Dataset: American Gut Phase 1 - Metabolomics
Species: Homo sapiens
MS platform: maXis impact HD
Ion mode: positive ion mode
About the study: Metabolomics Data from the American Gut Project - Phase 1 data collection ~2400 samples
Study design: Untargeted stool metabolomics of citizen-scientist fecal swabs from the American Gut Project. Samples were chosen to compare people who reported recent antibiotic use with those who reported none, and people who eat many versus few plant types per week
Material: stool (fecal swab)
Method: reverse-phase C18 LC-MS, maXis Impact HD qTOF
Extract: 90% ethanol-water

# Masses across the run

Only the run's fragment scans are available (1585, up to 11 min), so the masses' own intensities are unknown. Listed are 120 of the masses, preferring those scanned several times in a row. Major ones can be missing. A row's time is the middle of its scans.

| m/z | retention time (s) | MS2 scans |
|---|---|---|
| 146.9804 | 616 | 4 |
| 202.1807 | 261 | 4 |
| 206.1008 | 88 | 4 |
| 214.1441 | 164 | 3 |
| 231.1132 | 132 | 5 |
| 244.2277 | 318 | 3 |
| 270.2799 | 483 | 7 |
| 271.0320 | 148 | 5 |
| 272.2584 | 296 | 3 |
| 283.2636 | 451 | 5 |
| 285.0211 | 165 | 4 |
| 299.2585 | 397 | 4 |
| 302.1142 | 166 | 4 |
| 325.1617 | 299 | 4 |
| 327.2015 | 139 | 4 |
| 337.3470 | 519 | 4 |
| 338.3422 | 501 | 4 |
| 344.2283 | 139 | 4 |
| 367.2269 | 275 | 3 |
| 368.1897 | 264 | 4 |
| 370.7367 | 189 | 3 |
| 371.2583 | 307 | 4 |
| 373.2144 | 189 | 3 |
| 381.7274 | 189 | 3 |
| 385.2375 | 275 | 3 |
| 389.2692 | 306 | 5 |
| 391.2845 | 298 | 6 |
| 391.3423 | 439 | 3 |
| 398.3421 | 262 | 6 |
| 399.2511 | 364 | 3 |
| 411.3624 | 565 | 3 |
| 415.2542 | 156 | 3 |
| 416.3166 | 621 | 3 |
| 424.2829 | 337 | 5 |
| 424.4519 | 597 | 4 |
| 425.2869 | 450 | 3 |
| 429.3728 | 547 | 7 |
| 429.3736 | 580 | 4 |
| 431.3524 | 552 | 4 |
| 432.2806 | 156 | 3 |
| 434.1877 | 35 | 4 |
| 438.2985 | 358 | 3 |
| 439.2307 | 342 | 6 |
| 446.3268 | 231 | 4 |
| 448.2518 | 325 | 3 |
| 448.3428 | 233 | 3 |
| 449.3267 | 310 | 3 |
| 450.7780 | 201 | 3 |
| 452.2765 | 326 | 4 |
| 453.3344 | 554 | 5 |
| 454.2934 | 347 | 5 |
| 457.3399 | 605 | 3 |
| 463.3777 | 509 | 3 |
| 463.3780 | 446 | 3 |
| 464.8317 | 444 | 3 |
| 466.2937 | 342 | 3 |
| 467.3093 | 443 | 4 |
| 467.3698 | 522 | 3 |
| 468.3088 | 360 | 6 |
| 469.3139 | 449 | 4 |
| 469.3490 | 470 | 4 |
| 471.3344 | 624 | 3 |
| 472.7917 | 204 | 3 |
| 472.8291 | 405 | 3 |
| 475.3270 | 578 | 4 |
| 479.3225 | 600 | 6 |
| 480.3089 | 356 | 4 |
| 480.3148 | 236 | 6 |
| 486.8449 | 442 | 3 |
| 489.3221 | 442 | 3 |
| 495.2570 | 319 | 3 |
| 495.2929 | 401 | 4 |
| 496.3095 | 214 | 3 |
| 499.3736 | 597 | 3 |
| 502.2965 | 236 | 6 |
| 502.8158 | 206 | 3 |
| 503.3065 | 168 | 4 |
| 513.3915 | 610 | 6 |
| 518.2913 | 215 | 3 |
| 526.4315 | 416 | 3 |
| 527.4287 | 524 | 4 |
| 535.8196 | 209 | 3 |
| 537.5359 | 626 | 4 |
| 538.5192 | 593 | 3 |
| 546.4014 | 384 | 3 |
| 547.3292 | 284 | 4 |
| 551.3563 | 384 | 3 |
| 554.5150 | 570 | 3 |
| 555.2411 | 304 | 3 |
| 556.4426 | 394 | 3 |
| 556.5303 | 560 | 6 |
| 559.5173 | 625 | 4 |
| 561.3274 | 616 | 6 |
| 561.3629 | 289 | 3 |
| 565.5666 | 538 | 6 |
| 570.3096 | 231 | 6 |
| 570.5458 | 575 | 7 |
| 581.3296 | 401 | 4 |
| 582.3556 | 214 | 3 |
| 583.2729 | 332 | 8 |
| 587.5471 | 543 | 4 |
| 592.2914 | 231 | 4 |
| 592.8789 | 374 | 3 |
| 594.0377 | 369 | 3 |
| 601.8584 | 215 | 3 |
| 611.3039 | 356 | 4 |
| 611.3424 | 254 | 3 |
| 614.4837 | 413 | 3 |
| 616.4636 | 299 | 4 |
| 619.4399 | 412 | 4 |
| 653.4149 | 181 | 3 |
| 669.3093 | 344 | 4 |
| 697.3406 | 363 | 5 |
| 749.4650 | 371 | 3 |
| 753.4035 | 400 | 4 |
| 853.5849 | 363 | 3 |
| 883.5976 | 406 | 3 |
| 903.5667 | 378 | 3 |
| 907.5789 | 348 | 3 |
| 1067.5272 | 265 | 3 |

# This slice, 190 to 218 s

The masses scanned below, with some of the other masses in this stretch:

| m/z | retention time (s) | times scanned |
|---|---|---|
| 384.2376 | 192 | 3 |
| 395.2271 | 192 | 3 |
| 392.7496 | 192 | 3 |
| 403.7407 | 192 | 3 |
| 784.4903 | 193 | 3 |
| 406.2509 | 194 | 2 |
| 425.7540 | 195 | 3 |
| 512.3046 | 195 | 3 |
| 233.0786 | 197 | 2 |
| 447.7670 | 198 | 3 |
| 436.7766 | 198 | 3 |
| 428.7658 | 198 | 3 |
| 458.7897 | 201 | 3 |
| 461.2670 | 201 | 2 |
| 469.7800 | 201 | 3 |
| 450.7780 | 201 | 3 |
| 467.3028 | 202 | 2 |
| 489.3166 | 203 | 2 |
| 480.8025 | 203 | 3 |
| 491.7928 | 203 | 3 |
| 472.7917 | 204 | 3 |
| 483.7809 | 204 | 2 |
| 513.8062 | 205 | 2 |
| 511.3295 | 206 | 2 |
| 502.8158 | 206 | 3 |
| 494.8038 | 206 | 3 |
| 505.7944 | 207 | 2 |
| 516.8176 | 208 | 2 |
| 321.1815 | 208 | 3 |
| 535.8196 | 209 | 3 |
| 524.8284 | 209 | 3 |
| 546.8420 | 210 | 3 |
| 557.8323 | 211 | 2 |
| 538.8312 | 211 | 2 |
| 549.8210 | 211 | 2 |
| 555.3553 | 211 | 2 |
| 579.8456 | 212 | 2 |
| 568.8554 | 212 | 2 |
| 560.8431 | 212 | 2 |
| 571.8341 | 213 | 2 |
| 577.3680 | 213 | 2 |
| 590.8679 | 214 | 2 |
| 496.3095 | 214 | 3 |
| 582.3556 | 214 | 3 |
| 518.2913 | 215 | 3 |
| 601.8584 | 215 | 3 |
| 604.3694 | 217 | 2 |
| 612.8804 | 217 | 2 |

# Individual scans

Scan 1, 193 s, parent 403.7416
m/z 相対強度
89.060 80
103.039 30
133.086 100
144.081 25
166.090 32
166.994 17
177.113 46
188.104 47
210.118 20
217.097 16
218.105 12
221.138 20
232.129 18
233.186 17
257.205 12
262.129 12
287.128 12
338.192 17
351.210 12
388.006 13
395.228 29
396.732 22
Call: By mass alone: 144.081 C10H10N+, 133.086 C6H13O3+, 103.039 C4H7O3+, 89.060 C4H9O2+. Possible markers: 133.086 (polyethylene glycol unit), 89.060 (polyethylene glycol unit).

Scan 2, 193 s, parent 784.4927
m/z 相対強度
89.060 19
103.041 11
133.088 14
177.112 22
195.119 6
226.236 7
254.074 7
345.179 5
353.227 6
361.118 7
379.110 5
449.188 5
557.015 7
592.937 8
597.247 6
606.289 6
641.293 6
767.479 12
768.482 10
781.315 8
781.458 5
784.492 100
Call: Ion formula probably C34H74NO18+. A better scan would help confirm this.

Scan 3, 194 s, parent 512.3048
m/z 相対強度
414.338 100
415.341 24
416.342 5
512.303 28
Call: Ion formula probably C21H47NNaO11+. This ion alone may not settle the call. Much of the strong signal is not assigned to this ion.

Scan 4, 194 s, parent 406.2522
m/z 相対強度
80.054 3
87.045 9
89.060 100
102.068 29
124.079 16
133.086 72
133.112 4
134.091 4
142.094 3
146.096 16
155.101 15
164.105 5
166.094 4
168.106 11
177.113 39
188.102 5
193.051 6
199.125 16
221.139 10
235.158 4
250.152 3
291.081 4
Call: By mass alone: 146.096 C10H12N+, 89.060 C4H9O2+, 87.045 C4H7O2+. Possible markers: 89.060 (polyethylene glycol unit).

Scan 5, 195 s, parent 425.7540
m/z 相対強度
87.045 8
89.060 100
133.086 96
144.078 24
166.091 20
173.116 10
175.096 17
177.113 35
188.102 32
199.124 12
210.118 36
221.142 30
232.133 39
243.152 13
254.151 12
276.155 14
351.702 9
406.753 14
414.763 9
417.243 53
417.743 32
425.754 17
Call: By mass alone: 133.086 C6H13O3+, 89.060 C4H9O2+, 87.045 C4H7O2+. Possible markers: 133.086 (polyethylene glycol unit), 89.060 (polyethylene glycol unit).

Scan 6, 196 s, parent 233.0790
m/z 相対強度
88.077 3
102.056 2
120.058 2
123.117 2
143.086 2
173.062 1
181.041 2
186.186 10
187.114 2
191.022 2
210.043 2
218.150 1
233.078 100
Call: Ion formula probably C11H14NaO4+. A better scan would help confirm this.

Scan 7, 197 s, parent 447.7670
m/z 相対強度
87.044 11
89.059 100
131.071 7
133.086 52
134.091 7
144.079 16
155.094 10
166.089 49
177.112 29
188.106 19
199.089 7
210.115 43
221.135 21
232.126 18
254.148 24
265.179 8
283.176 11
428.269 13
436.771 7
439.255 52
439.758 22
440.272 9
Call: By mass alone: 133.086 C6H13O3+, 89.059 C4H9O2+, 87.044 C4H7O2+. Possible markers: 133.086 (polyethylene glycol unit), 89.059 (polyethylene glycol unit).

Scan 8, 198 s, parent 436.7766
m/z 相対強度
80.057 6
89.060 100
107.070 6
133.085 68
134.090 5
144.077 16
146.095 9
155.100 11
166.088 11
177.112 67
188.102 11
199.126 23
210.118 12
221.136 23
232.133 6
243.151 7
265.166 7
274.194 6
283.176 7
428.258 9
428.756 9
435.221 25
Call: By mass alone: 107.070 C4H11O3+, 89.060 C4H9O2+. Possible markers: 89.060 (polyethylene glycol unit).

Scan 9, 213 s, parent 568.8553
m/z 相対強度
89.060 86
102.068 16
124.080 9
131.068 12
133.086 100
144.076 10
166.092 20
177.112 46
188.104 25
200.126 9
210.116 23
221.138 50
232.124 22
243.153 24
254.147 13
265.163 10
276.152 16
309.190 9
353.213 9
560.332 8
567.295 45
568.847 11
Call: By mass alone: 144.076 C5H10N3O2+, 133.086 C6H13O3+, 89.060 C4H9O2+. Possible markers: 133.086 (polyethylene glycol unit), 89.060 (polyethylene glycol unit).

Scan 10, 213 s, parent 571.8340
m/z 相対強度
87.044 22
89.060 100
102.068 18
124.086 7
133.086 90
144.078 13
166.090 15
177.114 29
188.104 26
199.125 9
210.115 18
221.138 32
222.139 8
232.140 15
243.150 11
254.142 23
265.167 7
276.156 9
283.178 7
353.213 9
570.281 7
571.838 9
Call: By mass alone: 133.086 C6H13O3+, 89.060 C4H9O2+, 87.044 C4H7O2+. Possible markers: 133.086 (polyethylene glycol unit), 89.060 (polyethylene glycol unit).

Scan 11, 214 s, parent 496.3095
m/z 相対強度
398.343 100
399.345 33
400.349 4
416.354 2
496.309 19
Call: Ion formula probably C27H46NO5S+. Likely class: Steroids and steroid derivatives.
Peak assignments:
  496.309 C27H46NO5S+ (precursor)
  398.343 C27H44NO+

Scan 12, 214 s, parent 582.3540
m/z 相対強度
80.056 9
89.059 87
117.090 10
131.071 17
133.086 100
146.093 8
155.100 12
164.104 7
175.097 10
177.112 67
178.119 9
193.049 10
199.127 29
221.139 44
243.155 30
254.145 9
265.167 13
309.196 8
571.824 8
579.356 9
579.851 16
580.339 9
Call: By mass alone: 131.071 C6H11O3+, 89.059 C4H9O2+. Possible markers: 89.059 (polyethylene glycol unit).

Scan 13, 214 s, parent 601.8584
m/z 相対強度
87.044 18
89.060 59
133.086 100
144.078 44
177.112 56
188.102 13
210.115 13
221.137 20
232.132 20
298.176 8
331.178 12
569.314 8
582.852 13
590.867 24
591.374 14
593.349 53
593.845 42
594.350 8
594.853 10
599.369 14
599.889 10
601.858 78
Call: By mass alone: 133.086 C6H13O3+, 89.060 C4H9O2+, 87.044 C4H7O2+. Possible markers: 133.086 (polyethylene glycol unit), 89.060 (polyethylene glycol unit).

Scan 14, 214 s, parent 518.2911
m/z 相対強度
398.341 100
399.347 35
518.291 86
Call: Ion formula probably C27H45NNaO5S+. This ion alone may not settle the call.

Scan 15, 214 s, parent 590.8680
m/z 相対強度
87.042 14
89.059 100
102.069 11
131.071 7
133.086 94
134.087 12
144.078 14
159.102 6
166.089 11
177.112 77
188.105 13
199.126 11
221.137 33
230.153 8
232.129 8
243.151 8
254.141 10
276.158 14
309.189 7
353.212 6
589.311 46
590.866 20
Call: By mass alone: 159.102 C8H15O3+, 133.086 C6H13O3+, 131.071 C6H11O3+, 89.059 C4H9O2+. Possible markers: 133.086 (polyethylene glycol unit), 89.059 (polyethylene glycol unit).

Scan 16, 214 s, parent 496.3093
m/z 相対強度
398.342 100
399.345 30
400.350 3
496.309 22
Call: Ion formula probably C27H46NO5S+. Likely class: Steroids and steroid derivatives.
Peak assignments:
  496.309 C27H46NO5S+ (precursor)
  398.342 C27H44NO+

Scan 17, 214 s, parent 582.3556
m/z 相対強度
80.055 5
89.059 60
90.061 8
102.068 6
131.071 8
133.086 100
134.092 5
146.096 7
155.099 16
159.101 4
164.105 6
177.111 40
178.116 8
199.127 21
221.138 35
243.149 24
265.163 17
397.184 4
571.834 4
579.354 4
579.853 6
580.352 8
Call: By mass alone: 146.096 C10H12N+, 131.071 C6H11O3+, 89.059 C4H9O2+. Possible markers: 89.059 (polyethylene glycol unit).

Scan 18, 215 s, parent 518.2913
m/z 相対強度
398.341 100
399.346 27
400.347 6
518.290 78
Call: Ion formula probably C27H45NNaO5S+. This ion alone may not settle the call.

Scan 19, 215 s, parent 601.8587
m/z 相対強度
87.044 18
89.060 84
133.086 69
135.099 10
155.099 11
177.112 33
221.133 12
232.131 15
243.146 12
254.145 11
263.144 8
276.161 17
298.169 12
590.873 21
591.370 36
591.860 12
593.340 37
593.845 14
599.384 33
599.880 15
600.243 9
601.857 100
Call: By mass alone: 133.086 C6H13O3+, 89.060 C4H9O2+, 87.044 C4H7O2+. Possible markers: 133.086 (polyethylene glycol unit), 89.060 (polyethylene glycol unit).

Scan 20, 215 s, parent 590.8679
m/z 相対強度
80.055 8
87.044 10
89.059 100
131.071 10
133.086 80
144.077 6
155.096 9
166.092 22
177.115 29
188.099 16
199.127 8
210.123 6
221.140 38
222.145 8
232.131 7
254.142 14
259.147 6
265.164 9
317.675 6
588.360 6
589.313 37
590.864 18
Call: By mass alone: 133.086 C6H13O3+, 131.071 C6H11O3+, 89.059 C4H9O2+, 87.044 C4H7O2+. Possible markers: 133.086 (polyethylene glycol unit), 89.059 (polyethylene glycol unit).

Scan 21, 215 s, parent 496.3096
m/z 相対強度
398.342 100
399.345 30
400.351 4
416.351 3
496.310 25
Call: Ion formula probably C27H46NO5S+. Likely class: Steroids and steroid derivatives.
Peak assignments:
  496.310 C27H46NO5S+ (precursor)
  398.342 C27H44NO+

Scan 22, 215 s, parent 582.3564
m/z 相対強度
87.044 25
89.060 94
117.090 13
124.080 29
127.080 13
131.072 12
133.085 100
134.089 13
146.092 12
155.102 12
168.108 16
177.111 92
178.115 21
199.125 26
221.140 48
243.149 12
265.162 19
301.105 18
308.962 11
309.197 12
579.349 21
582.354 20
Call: By mass alone: 89.060 C4H9O2+, 87.044 C4H7O2+. Possible markers: 89.060 (polyethylene glycol unit).

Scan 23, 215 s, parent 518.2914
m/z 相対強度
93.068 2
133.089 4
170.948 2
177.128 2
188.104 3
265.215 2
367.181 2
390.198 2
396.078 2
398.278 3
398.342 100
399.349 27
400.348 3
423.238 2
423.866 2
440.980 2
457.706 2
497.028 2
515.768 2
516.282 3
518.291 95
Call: Ion formula probably C27H45NNaO5S+.

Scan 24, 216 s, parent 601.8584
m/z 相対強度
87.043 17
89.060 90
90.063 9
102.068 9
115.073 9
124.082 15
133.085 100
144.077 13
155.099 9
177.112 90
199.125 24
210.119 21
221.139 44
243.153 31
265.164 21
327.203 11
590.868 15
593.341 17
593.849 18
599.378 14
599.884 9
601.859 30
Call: By mass alone: 89.060 C4H9O2+, 87.043 C4H7O2+. Possible markers: 89.060 (polyethylene glycol unit).

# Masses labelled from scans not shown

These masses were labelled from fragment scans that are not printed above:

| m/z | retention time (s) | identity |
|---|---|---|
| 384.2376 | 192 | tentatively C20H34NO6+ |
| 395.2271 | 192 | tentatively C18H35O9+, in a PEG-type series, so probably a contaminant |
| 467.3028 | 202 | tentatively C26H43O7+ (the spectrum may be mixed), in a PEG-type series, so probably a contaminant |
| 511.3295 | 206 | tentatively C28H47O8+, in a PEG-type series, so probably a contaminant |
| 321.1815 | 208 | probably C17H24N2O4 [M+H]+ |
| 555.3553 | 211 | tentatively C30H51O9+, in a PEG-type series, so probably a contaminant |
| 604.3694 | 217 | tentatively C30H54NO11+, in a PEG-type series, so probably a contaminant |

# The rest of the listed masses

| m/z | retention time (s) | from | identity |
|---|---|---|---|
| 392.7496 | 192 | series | probably a PEG-type polymer or detergent, one of a series 44.026 Da apart in neutral mass |
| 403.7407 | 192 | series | probably a PEG-type polymer or detergent, one of a series 44.026 Da apart in neutral mass |
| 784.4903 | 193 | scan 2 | tentatively C34H74NO18+ |
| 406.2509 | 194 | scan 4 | unknown |
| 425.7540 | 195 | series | probably a PEG-type polymer or detergent, one of a series 44.026 Da apart in neutral mass |
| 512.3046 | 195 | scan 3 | tentatively C21H47NNaO11+ (the spectrum may be mixed) |
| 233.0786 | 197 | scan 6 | tentatively C11H14NaO4+ |
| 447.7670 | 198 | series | probably a PEG-type polymer or detergent, one of a series 44.026 Da apart in neutral mass |
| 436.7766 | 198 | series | probably a PEG-type polymer or detergent, one of a series 44.026 Da apart in neutral mass |
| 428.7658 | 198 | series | probably a PEG-type polymer or detergent, one of a series 44.026 Da apart in neutral mass |
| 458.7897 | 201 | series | probably a PEG-type polymer or detergent, one of a series 44.026 Da apart in neutral mass |
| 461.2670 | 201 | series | probably a PEG-type polymer or detergent, one of a series 44.026 Da apart in neutral mass |
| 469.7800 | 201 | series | probably a PEG-type polymer or detergent, one of a series 44.026 Da apart in neutral mass |
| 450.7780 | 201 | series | probably a PEG-type polymer or detergent, one of a series 44.026 Da apart in neutral mass |
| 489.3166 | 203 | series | probably a PEG-type polymer or detergent, one of a series 44.026 Da apart in neutral mass |
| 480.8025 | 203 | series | probably a PEG-type polymer or detergent, one of a series 44.026 Da apart in neutral mass |
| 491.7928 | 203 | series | probably a PEG-type polymer or detergent, one of a series 44.026 Da apart in neutral mass |
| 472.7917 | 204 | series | probably a PEG-type polymer or detergent, one of a series 44.026 Da apart in neutral mass |
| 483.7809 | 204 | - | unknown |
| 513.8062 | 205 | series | probably a PEG-type polymer or detergent, one of a series 44.026 Da apart in neutral mass |
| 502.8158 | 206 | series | probably a PEG-type polymer or detergent, one of a series 44.026 Da apart in neutral mass |
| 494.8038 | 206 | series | probably a PEG-type polymer or detergent, one of a series 44.026 Da apart in neutral mass |
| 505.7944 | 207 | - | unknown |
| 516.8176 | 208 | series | probably a PEG-type polymer or detergent, one of a series 44.026 Da apart in neutral mass |
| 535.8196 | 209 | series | probably a PEG-type polymer or detergent, one of a series 44.026 Da apart in neutral mass |
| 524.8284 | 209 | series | probably a PEG-type polymer or detergent, one of a series 44.026 Da apart in neutral mass |
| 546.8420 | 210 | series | probably a PEG-type polymer or detergent, one of a series 44.026 Da apart in neutral mass |
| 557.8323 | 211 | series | probably a PEG-type polymer or detergent, one of a series 44.026 Da apart in neutral mass |
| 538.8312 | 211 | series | probably a PEG-type polymer or detergent, one of a series 44.026 Da apart in neutral mass |
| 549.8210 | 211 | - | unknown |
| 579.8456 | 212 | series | probably a PEG-type polymer or detergent, one of a series 44.026 Da apart in neutral mass |
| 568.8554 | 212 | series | probably a PEG-type polymer or detergent, one of a series 44.026 Da apart in neutral mass |
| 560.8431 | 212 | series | probably a PEG-type polymer or detergent, one of a series 44.026 Da apart in neutral mass |
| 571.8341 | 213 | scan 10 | unknown |
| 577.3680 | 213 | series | probably a PEG-type polymer or detergent, one of a series 44.026 Da apart in neutral mass |
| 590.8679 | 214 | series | probably a PEG-type polymer or detergent, one of a series 44.026 Da apart in neutral mass |
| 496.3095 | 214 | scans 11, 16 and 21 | tentatively C27H46NO5S+ |
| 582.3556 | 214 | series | probably a PEG-type polymer or detergent, one of a series 44.026 Da apart in neutral mass |
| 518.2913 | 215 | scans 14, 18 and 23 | tentatively C27H45NNaO5S+ |
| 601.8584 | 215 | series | probably a PEG-type polymer or detergent, one of a series 44.026 Da apart in neutral mass |
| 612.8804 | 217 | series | probably a PEG-type polymer or detergent, one of a series 44.026 Da apart in neutral mass |